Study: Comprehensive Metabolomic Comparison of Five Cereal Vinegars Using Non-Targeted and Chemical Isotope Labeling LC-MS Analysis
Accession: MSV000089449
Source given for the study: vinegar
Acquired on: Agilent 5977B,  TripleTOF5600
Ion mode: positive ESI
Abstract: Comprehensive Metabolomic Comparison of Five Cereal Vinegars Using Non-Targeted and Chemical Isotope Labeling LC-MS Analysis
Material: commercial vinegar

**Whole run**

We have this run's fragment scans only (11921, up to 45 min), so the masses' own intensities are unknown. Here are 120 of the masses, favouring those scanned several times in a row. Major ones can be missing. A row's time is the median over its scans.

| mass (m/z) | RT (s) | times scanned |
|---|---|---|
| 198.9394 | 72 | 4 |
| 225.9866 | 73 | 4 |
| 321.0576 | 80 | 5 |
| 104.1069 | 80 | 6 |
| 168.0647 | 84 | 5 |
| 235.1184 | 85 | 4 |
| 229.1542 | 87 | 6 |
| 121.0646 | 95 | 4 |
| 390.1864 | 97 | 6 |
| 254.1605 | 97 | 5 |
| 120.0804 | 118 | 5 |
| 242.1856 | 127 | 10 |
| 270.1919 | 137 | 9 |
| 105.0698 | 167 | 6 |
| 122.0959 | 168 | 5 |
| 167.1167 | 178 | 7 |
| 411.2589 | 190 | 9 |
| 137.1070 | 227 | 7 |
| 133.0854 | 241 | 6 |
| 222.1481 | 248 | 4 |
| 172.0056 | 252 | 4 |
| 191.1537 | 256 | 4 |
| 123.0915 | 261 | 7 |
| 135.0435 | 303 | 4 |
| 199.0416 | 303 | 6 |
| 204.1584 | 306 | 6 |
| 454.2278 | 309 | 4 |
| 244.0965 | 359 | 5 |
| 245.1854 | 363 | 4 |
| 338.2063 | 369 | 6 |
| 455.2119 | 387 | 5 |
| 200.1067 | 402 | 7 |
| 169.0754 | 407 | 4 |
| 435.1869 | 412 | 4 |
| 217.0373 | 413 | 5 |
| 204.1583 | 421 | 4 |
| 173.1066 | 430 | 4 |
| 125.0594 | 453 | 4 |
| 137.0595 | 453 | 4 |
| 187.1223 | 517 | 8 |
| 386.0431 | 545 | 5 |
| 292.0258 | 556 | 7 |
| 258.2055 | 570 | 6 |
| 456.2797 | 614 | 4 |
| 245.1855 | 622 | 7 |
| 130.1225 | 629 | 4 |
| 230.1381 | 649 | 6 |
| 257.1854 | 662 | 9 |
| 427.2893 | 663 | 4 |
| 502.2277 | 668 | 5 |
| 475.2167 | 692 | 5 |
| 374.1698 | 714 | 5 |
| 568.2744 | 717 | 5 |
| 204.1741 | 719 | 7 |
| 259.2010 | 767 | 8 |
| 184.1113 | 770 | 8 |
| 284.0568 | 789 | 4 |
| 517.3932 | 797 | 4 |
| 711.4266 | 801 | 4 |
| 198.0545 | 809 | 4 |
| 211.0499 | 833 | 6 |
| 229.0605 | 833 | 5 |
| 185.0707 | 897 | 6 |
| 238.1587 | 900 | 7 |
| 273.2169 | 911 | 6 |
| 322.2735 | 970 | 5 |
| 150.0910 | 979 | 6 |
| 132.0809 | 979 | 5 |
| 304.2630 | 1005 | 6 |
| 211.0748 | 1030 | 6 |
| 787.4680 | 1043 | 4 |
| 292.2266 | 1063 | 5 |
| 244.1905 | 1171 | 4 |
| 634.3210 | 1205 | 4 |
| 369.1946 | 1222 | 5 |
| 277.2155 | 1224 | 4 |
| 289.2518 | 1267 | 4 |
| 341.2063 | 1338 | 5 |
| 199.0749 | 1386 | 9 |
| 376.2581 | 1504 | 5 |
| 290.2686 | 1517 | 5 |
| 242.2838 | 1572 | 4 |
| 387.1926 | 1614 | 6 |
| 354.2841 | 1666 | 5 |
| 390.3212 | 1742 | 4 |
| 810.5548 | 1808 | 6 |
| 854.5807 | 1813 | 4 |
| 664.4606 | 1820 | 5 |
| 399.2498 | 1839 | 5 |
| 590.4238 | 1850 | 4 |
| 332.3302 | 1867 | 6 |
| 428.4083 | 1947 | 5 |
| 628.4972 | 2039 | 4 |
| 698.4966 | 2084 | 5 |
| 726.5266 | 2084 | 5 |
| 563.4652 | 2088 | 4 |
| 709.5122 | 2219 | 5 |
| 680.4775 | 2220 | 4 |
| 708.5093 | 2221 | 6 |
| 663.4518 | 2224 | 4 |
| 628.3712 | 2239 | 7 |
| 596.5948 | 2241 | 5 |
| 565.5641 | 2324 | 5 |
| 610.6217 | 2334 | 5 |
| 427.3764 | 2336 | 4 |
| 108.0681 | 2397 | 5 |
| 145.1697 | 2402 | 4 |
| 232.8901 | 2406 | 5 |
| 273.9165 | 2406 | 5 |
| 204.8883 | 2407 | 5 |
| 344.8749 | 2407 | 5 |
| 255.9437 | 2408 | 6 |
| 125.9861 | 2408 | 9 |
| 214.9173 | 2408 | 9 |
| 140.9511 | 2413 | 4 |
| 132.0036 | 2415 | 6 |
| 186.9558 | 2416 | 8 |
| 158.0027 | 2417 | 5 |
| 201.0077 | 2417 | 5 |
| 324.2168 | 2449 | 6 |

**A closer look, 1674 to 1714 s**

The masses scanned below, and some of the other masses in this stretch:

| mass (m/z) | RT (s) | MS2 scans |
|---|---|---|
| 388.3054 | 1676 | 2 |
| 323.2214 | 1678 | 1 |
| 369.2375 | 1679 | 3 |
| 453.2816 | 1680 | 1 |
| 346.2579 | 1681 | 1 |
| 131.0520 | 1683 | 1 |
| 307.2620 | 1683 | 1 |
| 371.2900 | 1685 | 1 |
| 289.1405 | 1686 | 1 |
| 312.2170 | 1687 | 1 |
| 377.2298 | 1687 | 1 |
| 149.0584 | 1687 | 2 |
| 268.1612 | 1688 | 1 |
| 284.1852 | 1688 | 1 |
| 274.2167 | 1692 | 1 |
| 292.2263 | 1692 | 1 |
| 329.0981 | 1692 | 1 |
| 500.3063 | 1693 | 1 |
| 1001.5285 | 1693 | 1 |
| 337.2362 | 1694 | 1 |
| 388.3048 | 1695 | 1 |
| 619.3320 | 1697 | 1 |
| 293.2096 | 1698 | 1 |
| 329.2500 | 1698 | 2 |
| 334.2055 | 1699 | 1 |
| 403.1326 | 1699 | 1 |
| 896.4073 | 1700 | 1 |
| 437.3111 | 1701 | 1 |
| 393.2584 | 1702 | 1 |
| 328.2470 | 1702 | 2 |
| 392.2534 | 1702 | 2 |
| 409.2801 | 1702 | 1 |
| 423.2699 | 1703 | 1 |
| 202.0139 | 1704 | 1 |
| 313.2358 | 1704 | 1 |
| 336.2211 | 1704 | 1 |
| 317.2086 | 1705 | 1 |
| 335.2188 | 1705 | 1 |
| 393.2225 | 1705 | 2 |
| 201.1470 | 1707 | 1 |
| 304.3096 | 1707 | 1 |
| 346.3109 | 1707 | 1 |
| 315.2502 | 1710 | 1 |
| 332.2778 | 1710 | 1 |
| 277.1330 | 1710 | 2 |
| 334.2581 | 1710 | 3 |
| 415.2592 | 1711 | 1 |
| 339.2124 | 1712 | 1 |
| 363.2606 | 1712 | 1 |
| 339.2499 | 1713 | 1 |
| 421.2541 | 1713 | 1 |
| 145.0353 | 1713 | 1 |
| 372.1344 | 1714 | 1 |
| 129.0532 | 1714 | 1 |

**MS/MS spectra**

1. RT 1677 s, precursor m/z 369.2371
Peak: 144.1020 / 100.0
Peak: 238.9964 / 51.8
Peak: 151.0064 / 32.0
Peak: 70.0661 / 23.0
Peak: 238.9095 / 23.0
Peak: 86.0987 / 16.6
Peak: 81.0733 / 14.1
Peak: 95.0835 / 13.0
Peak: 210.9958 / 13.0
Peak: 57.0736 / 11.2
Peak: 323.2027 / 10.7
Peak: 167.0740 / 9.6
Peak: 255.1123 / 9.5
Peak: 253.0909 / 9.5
Tentative composition C19H33N2O5+.

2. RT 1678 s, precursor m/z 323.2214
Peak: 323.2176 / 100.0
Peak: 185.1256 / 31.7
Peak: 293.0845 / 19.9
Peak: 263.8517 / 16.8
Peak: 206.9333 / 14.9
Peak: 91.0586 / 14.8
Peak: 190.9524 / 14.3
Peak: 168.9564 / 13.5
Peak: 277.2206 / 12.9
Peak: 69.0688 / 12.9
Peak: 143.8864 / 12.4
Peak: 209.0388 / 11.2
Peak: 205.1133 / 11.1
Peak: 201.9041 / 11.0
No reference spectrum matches. No formula scored well. Small ions: 69.0688 C5H9+.

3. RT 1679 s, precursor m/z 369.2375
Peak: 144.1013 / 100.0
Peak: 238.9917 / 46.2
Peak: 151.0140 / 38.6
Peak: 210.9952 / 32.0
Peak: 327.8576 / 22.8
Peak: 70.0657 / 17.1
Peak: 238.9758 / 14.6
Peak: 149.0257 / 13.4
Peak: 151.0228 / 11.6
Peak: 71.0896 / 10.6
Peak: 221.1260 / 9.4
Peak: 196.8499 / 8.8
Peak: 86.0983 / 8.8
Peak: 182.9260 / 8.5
Tentative composition C19H33N2O5+. Estimated probability 0.71.
Peaks:
144.1013 C7H14NO2+
70.0657 C4H8N+

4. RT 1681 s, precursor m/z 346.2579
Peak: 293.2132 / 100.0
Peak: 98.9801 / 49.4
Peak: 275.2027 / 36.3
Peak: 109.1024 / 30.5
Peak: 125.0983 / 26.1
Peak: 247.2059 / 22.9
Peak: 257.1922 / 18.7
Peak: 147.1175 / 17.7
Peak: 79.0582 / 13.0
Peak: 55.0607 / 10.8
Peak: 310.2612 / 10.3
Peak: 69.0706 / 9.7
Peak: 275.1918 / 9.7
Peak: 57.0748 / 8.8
The ion is C18H36NO5+. Estimated probability 0.96.
Peaks:
293.2132 C18H29O3+ loss of 2 H2O + NH3
275.2027 C18H27O2+
247.2059 C17H27O+
147.1175 C11H15+
109.1024 C8H13+
69.0706 C5H9+

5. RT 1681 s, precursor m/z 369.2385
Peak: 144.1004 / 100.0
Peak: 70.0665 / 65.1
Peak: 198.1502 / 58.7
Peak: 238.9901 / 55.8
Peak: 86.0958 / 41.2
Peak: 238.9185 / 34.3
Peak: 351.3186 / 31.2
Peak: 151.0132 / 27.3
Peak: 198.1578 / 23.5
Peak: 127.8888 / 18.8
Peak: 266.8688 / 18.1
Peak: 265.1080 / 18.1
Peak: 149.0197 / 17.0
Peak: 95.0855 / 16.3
Tentative composition C19H33N2O5+. A better scan would help confirm this.

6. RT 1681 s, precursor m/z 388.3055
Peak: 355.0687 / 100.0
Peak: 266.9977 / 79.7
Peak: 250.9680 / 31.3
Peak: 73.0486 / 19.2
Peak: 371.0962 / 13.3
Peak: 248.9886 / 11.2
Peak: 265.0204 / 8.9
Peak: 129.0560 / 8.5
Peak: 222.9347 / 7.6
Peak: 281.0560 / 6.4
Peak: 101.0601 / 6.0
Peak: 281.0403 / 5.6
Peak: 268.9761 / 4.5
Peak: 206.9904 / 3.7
Reads as siloxane background ion. Estimated probability 0.95.

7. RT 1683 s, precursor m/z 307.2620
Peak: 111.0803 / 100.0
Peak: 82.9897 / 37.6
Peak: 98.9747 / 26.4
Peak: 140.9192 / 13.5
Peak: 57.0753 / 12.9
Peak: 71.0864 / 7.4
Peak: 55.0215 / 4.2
The ion is C20H35O2+. A better scan would help confirm this. Estimated probability 0.94.
Peaks:
111.0803 C7H11O+ loss of C13H24O
71.0864 C5H11+

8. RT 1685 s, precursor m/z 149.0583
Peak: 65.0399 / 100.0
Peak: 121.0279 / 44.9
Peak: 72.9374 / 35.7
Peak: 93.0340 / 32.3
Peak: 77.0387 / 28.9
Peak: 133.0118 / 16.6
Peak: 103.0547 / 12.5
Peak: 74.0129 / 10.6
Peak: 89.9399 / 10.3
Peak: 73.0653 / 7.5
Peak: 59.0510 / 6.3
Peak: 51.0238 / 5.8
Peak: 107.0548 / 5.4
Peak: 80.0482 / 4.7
Tentative composition C9H9O2+.

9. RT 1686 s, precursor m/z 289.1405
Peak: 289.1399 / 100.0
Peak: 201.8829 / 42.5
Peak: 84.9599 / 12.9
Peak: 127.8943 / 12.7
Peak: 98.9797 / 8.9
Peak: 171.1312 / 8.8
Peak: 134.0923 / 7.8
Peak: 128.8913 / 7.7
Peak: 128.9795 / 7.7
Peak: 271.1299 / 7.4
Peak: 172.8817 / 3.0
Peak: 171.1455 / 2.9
The ion is C15H22NaO4+. Another ion of the same compound would help confirm this.

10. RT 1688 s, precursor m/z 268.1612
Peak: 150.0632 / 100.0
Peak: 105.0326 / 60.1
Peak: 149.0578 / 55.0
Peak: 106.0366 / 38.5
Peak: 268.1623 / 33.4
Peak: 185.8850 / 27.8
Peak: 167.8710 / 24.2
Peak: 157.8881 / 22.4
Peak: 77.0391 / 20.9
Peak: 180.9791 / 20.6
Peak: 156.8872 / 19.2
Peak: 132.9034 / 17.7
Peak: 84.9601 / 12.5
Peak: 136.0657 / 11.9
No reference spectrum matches. No formula scored well.

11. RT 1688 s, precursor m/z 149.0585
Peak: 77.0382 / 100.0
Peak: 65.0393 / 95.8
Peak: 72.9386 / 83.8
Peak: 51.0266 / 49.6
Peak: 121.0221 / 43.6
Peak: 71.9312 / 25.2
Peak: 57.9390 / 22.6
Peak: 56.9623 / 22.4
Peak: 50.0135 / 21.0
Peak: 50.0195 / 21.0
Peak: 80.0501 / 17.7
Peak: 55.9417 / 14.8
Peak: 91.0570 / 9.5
The ion is C9H9O2+. A better scan would help confirm this.

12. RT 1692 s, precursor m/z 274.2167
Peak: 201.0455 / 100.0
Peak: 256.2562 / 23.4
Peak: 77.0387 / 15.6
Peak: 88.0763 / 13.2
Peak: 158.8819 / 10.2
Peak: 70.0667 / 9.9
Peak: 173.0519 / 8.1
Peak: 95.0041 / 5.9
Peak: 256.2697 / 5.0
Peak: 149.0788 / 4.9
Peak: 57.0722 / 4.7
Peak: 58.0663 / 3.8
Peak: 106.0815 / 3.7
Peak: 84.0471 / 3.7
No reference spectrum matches. No formula scored well. Small ions: 88.0763 C4H10NO+, 77.0387 C6H5+.

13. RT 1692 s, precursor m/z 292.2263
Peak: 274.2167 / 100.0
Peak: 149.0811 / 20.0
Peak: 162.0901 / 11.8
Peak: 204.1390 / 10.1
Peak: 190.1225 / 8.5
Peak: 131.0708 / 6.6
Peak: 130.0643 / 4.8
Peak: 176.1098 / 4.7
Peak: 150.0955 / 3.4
C18H30NO2+; most likely C18H29NO2 as [M+H]+. No structure assigned. Estimated probability 0.92.
Peaks:
274.2167 C18H28NO+ loss of H2O
204.1390 C13H18NO+ loss of C5H12O
190.1225 C12H16NO+ loss of C6H14O
130.0643 C9H8N+

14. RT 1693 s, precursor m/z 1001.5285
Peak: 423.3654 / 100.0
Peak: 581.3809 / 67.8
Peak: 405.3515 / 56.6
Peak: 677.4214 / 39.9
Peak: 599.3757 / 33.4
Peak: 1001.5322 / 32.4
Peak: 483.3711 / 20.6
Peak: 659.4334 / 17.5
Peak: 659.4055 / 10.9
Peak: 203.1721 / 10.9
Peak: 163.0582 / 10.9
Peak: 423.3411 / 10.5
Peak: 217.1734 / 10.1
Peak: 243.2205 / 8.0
Tentative composition C50H81O20+. Estimated probability 0.55.
Peaks:
1001.5322 precursor
659.4334 C35H63O11+
599.3757 C32H55O10+
581.3809 C36H53O6+
483.3711 C28H51O6+
423.3654 C30H47O+
405.3515 C30H45+

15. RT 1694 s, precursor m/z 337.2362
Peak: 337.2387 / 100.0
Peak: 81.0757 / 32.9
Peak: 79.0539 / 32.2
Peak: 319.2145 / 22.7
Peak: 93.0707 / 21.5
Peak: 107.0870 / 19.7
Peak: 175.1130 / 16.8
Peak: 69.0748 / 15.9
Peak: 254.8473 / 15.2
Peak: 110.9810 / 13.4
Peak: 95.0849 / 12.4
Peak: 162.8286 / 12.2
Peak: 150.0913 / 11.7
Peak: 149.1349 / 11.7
The ion is C20H33O4+.

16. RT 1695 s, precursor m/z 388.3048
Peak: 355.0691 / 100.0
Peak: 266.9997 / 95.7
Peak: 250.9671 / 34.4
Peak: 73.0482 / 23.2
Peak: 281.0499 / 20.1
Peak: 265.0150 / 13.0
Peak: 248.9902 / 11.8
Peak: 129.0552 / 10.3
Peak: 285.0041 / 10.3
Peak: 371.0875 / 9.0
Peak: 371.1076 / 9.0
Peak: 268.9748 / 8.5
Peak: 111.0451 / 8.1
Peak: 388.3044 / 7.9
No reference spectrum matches. No formula scored well. Small ions: 129.0552 C6H9O3+, 111.0451 C6H7O2+.

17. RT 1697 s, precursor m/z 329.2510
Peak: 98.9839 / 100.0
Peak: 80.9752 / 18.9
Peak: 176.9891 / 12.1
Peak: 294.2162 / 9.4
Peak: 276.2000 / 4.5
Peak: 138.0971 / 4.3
The ion is C18H34NO4+. The selected precursor is its M+1 isotope peak.

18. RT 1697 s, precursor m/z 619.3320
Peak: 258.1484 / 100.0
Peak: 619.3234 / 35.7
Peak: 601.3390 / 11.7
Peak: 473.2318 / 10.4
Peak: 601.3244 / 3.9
Tentative composition C31H47N4O9+. Estimated probability 0.82.
Peaks:
258.1484 C16H20NO2+
Candidates for C31H46N4O9 [M+H]+, with the chance of each:
CC(C)CC1OC(=O)C(C)NC(=O)C(C(C)CO)OC(=O)C(C)N(C)C(=O)C(C)NC(=O)C(Cc2ccccc2)N(C)C1=O (in silico), p=7%
CC(C)CC1OC(=O)C(CO)NC(=O)C(C(C)C)OC(=O)C(C)N(C)C(=O)C(C)NC(=O)C(Cc2ccccc2)N(C)C1=O (in silico), p=4%
not listed, p=89%

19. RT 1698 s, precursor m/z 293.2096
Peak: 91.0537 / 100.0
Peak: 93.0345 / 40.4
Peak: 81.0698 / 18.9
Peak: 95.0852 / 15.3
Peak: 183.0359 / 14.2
Tentative composition C18H29O3+. Estimated probability 0.64.
Peaks:
95.0852 C7H11+ loss of C11H18O3
93.0345 C6H5O+
91.0537 C7H7+
81.0698 C6H9+

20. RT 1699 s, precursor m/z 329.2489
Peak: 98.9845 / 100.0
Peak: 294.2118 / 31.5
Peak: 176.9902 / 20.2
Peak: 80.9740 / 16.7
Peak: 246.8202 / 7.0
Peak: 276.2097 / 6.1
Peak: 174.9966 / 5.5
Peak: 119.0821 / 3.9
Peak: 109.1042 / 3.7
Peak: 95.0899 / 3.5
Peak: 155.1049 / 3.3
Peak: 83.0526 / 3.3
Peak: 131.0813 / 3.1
Tentative composition C18H34NO4+. The selected precursor is its M+1 isotope peak.

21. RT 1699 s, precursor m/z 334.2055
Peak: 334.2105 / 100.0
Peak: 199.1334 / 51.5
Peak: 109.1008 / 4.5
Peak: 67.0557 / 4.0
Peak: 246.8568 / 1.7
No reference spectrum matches. Candidate ion formulas, none certain: C16H32NO4S+ 0.14. Small ions: 109.1008 C8H13+.

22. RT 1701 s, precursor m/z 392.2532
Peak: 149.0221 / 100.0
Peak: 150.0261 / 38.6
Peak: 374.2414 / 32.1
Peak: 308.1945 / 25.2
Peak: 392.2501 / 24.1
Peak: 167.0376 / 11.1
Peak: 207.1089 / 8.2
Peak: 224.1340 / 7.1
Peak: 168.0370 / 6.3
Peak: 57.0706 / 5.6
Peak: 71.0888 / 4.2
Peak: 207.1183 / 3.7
C21H34N3O4+; most likely C21H33N3O4 as [M+H]+. No structure assigned. A better scan would help confirm this. Estimated probability 0.77.
Peaks:
392.2501 precursor
57.0706 C4H9+
Candidates for C21H33N3O4 [M+H]+, with the chance of each:
CC(C)(C)C(=O)Nc1cc(NC(=O)C(C)(C)C)c(O)c(NC(=O)C(C)(C)C)c1 (in silico), p=14%
not listed, p=86%

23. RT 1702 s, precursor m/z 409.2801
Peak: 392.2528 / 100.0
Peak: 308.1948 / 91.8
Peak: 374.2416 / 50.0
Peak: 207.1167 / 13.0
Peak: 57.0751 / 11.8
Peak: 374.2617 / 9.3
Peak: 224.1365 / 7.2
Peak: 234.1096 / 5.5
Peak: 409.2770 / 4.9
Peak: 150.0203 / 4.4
Tentative composition C21H37N4O4+. Estimated probability 0.89.
Peaks:
409.2770 precursor
392.2528 C21H34N3O4+ loss of NH3
374.2416 C21H32N3O3+ loss of H2O + NH3
207.1167 C16H15+
Candidates for C21H33N3O4 [M+NH4]+, with the chance of each:
CC(C)(C)C(=O)Nc1cc(NC(=O)C(C)(C)C)c(O)c(NC(=O)C(C)(C)C)c1 (in silico), p=17%
not listed, p=83%

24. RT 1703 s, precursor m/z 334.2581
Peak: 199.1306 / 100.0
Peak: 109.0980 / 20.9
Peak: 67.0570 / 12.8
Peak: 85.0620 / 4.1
Tentative composition C17H36NO5+. A better scan would help confirm this. Some main peaks are unassigned, so the spectrum may be mixed.

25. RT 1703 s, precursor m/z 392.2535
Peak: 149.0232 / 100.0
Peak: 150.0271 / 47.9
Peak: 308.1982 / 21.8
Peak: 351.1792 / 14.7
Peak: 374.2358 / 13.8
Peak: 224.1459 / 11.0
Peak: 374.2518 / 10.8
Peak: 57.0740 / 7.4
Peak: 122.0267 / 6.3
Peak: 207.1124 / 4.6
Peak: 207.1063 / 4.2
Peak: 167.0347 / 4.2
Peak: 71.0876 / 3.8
C21H34N3O4+; most likely C21H33N3O4 as [M+H]+. No structure assigned. A better scan would help confirm this. Estimated probability 0.77.
Peaks:
308.1982 C16H26N3O3+ loss of C5H8O
207.1124 C11H15N2O2+ loss of C10H19NO2
167.0347 C8H7O4+
149.0232 C8H5O3+
Candidates for C21H33N3O4 [M+H]+, with the chance of each:
CC(C)(C)C(=O)Nc1cc(NC(=O)C(C)(C)C)c(O)c(NC(=O)C(C)(C)C)c1 (in silico), p=14%
not listed, p=86%

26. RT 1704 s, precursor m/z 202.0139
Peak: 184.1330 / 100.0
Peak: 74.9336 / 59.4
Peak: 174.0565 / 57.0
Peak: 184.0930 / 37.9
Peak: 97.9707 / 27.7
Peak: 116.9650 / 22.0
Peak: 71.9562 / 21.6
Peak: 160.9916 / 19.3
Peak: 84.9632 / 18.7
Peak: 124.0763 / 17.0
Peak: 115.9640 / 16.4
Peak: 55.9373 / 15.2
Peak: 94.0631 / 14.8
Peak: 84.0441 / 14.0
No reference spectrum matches. No formula scored well.

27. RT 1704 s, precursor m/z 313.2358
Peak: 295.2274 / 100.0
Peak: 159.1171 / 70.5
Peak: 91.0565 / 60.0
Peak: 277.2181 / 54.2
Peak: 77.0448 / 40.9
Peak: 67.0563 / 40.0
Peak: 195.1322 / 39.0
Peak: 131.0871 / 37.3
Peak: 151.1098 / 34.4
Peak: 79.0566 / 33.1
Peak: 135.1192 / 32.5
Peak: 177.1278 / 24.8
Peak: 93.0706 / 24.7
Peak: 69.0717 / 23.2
C18H33O4+; most likely C18H32O4 as [M+H]+. No structure assigned. Some main peaks are unassigned, so the spectrum may be mixed.

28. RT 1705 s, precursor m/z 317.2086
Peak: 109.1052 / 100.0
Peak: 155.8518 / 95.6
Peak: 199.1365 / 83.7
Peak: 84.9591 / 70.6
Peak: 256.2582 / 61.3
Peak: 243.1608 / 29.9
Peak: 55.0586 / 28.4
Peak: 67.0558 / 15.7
Tentative composition C18H30NaO3+. Another ion of the same compound would help confirm this.

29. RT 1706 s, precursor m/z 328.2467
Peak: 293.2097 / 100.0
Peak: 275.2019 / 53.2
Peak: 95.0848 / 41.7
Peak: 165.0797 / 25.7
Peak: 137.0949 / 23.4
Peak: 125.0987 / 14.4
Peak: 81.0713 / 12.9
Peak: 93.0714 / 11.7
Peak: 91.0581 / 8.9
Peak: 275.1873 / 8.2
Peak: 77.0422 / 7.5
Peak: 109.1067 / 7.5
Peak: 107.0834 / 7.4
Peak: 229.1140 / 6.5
Tentative composition C18H34NO4+. Estimated probability 0.85.
Peaks:
293.2097 C18H29O3+ loss of H2O + NH3
275.2019 C18H27O2+ loss of 2 H2O + NH3
165.0797 C9H11NO2+•
95.0848 C7H11+

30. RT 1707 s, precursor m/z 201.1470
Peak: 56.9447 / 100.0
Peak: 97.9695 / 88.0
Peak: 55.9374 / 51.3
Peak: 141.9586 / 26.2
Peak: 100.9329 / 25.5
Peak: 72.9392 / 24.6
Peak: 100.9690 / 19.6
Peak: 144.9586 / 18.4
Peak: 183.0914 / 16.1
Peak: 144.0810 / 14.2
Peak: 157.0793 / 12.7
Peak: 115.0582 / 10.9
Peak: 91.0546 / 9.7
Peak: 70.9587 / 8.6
Reads as inorganic or metal-containing ion. Estimated probability 0.80.

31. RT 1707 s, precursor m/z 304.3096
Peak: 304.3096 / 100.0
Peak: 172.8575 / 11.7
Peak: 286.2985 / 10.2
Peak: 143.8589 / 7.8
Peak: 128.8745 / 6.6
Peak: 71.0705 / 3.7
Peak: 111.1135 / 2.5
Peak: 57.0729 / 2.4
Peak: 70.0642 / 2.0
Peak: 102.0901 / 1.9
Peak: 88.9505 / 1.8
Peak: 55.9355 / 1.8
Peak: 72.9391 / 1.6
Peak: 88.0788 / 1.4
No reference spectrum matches. No formula scored well. Small ions: 70.0642 C4H8N+. Possible markers: 70.0642 (proline immonium).

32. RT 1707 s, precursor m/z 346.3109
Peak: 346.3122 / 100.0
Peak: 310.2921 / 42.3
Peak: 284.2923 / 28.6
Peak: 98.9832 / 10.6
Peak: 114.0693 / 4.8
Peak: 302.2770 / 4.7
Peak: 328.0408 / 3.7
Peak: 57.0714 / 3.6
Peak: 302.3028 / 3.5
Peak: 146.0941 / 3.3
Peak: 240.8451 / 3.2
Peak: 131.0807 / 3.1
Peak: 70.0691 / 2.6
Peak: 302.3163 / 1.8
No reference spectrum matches. No formula scored well. Neutral losses: 2 H2O to 310.2921. Small ions: 131.0807 C5H11N2O2+.

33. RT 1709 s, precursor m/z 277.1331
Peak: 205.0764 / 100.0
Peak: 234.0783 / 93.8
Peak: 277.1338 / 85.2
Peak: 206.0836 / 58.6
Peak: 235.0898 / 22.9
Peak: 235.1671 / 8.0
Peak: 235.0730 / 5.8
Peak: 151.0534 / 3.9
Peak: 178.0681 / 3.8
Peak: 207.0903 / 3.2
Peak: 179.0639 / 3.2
Tentative composition C18H17N2O+. Estimated probability 0.88.
Peaks:
277.1338 precursor
234.0783 C15H10N2O+•
206.0836 C14H10N2+•
205.0764 C14H9N2+ loss of C4H8O

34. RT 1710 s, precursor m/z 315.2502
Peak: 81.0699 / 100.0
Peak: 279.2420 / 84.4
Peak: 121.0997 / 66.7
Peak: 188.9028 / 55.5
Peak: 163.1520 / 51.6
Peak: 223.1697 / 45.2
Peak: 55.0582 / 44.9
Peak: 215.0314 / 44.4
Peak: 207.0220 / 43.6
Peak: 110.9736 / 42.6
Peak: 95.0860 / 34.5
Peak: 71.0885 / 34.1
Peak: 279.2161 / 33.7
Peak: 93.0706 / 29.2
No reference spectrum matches. No formula scored well. Small ions: 95.0860 C7H11+, 93.0706 C7H9+, 81.0699 C6H9+.

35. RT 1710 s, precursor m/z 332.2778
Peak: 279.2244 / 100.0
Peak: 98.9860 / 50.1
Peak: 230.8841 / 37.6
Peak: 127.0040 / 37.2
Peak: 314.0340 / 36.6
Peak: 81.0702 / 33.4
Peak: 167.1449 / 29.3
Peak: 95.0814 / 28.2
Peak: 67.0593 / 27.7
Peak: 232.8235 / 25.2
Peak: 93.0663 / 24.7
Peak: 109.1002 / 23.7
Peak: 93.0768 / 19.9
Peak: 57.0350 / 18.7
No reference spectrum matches. No formula scored well. Small ions: 81.0702 C6H9+.

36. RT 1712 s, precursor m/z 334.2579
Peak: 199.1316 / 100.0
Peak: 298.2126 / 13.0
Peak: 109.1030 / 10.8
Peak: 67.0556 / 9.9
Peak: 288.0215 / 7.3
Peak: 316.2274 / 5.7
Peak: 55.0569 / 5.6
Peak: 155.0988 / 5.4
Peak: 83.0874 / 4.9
Tentative composition C17H36NO5+. A better scan would help confirm this. Some main peaks are unassigned, so the spectrum may be mixed.

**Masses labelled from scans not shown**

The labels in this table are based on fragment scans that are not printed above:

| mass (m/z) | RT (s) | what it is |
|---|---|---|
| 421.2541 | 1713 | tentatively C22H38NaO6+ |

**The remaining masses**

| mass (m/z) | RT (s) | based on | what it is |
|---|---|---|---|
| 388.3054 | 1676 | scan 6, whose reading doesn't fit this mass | unlabelled |
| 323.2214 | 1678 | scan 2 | unlabelled |
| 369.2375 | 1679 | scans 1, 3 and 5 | tentatively C19H33N2O5+ |
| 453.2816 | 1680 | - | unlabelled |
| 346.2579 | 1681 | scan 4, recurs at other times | C18H36NO5+ (perhaps background, or a peak's tail) |
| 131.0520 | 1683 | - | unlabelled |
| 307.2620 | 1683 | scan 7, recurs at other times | probably C20H35O2+ (perhaps background, or a peak's tail) |
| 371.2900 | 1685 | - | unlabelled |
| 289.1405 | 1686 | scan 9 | probably C15H22NaO4+ |
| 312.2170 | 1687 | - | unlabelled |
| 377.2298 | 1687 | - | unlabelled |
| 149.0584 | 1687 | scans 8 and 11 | tentatively C9H9O2+ |
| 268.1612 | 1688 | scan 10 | unlabelled |
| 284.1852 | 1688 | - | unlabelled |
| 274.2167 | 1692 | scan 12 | unlabelled |
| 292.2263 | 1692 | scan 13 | probably C18H29NO2 [M+H]+ |
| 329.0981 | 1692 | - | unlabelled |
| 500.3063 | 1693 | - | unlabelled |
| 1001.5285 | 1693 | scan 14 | tentatively C50H81O20+ |
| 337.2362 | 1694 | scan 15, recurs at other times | probably C20H33O4+ (perhaps background, or a peak's tail) |
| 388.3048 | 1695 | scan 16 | unlabelled |
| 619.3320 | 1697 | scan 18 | tentatively C31H47N4O9+ |
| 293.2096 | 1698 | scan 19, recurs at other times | tentatively C18H29O3+ (perhaps background, or a peak's tail) |
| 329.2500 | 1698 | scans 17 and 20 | perhaps an isotope peak of C18H34NO4+ |
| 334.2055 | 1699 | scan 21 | unlabelled |
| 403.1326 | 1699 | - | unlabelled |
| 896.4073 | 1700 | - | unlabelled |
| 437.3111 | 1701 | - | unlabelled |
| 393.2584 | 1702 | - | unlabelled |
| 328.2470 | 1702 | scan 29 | tentatively C18H34NO4+ |
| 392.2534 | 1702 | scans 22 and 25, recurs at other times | probably C21H33N3O4 [M+H]+ (perhaps background, or a peak's tail) |
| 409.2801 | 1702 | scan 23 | tentatively C21H37N4O4+ |
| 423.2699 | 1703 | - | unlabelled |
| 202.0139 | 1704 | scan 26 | unlabelled |
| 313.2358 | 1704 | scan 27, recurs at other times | probably C18H32O4 [M+H]+ (the spectrum may be mixed) (perhaps background, or a peak's tail) |
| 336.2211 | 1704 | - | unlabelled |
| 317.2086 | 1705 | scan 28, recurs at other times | tentatively C18H30NaO3+ (perhaps background, or a peak's tail) |
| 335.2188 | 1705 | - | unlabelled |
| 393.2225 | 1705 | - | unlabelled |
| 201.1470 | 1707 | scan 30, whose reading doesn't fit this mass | unlabelled |
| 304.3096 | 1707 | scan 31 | unlabelled |
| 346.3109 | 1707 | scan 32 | unlabelled |
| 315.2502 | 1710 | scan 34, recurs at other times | unlabelled (perhaps background, or a peak's tail) |
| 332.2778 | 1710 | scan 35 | unlabelled |
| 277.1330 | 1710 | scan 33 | tentatively C18H17N2O+ |
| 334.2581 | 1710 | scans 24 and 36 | tentatively C17H36NO5+ (the spectrum may be mixed) |
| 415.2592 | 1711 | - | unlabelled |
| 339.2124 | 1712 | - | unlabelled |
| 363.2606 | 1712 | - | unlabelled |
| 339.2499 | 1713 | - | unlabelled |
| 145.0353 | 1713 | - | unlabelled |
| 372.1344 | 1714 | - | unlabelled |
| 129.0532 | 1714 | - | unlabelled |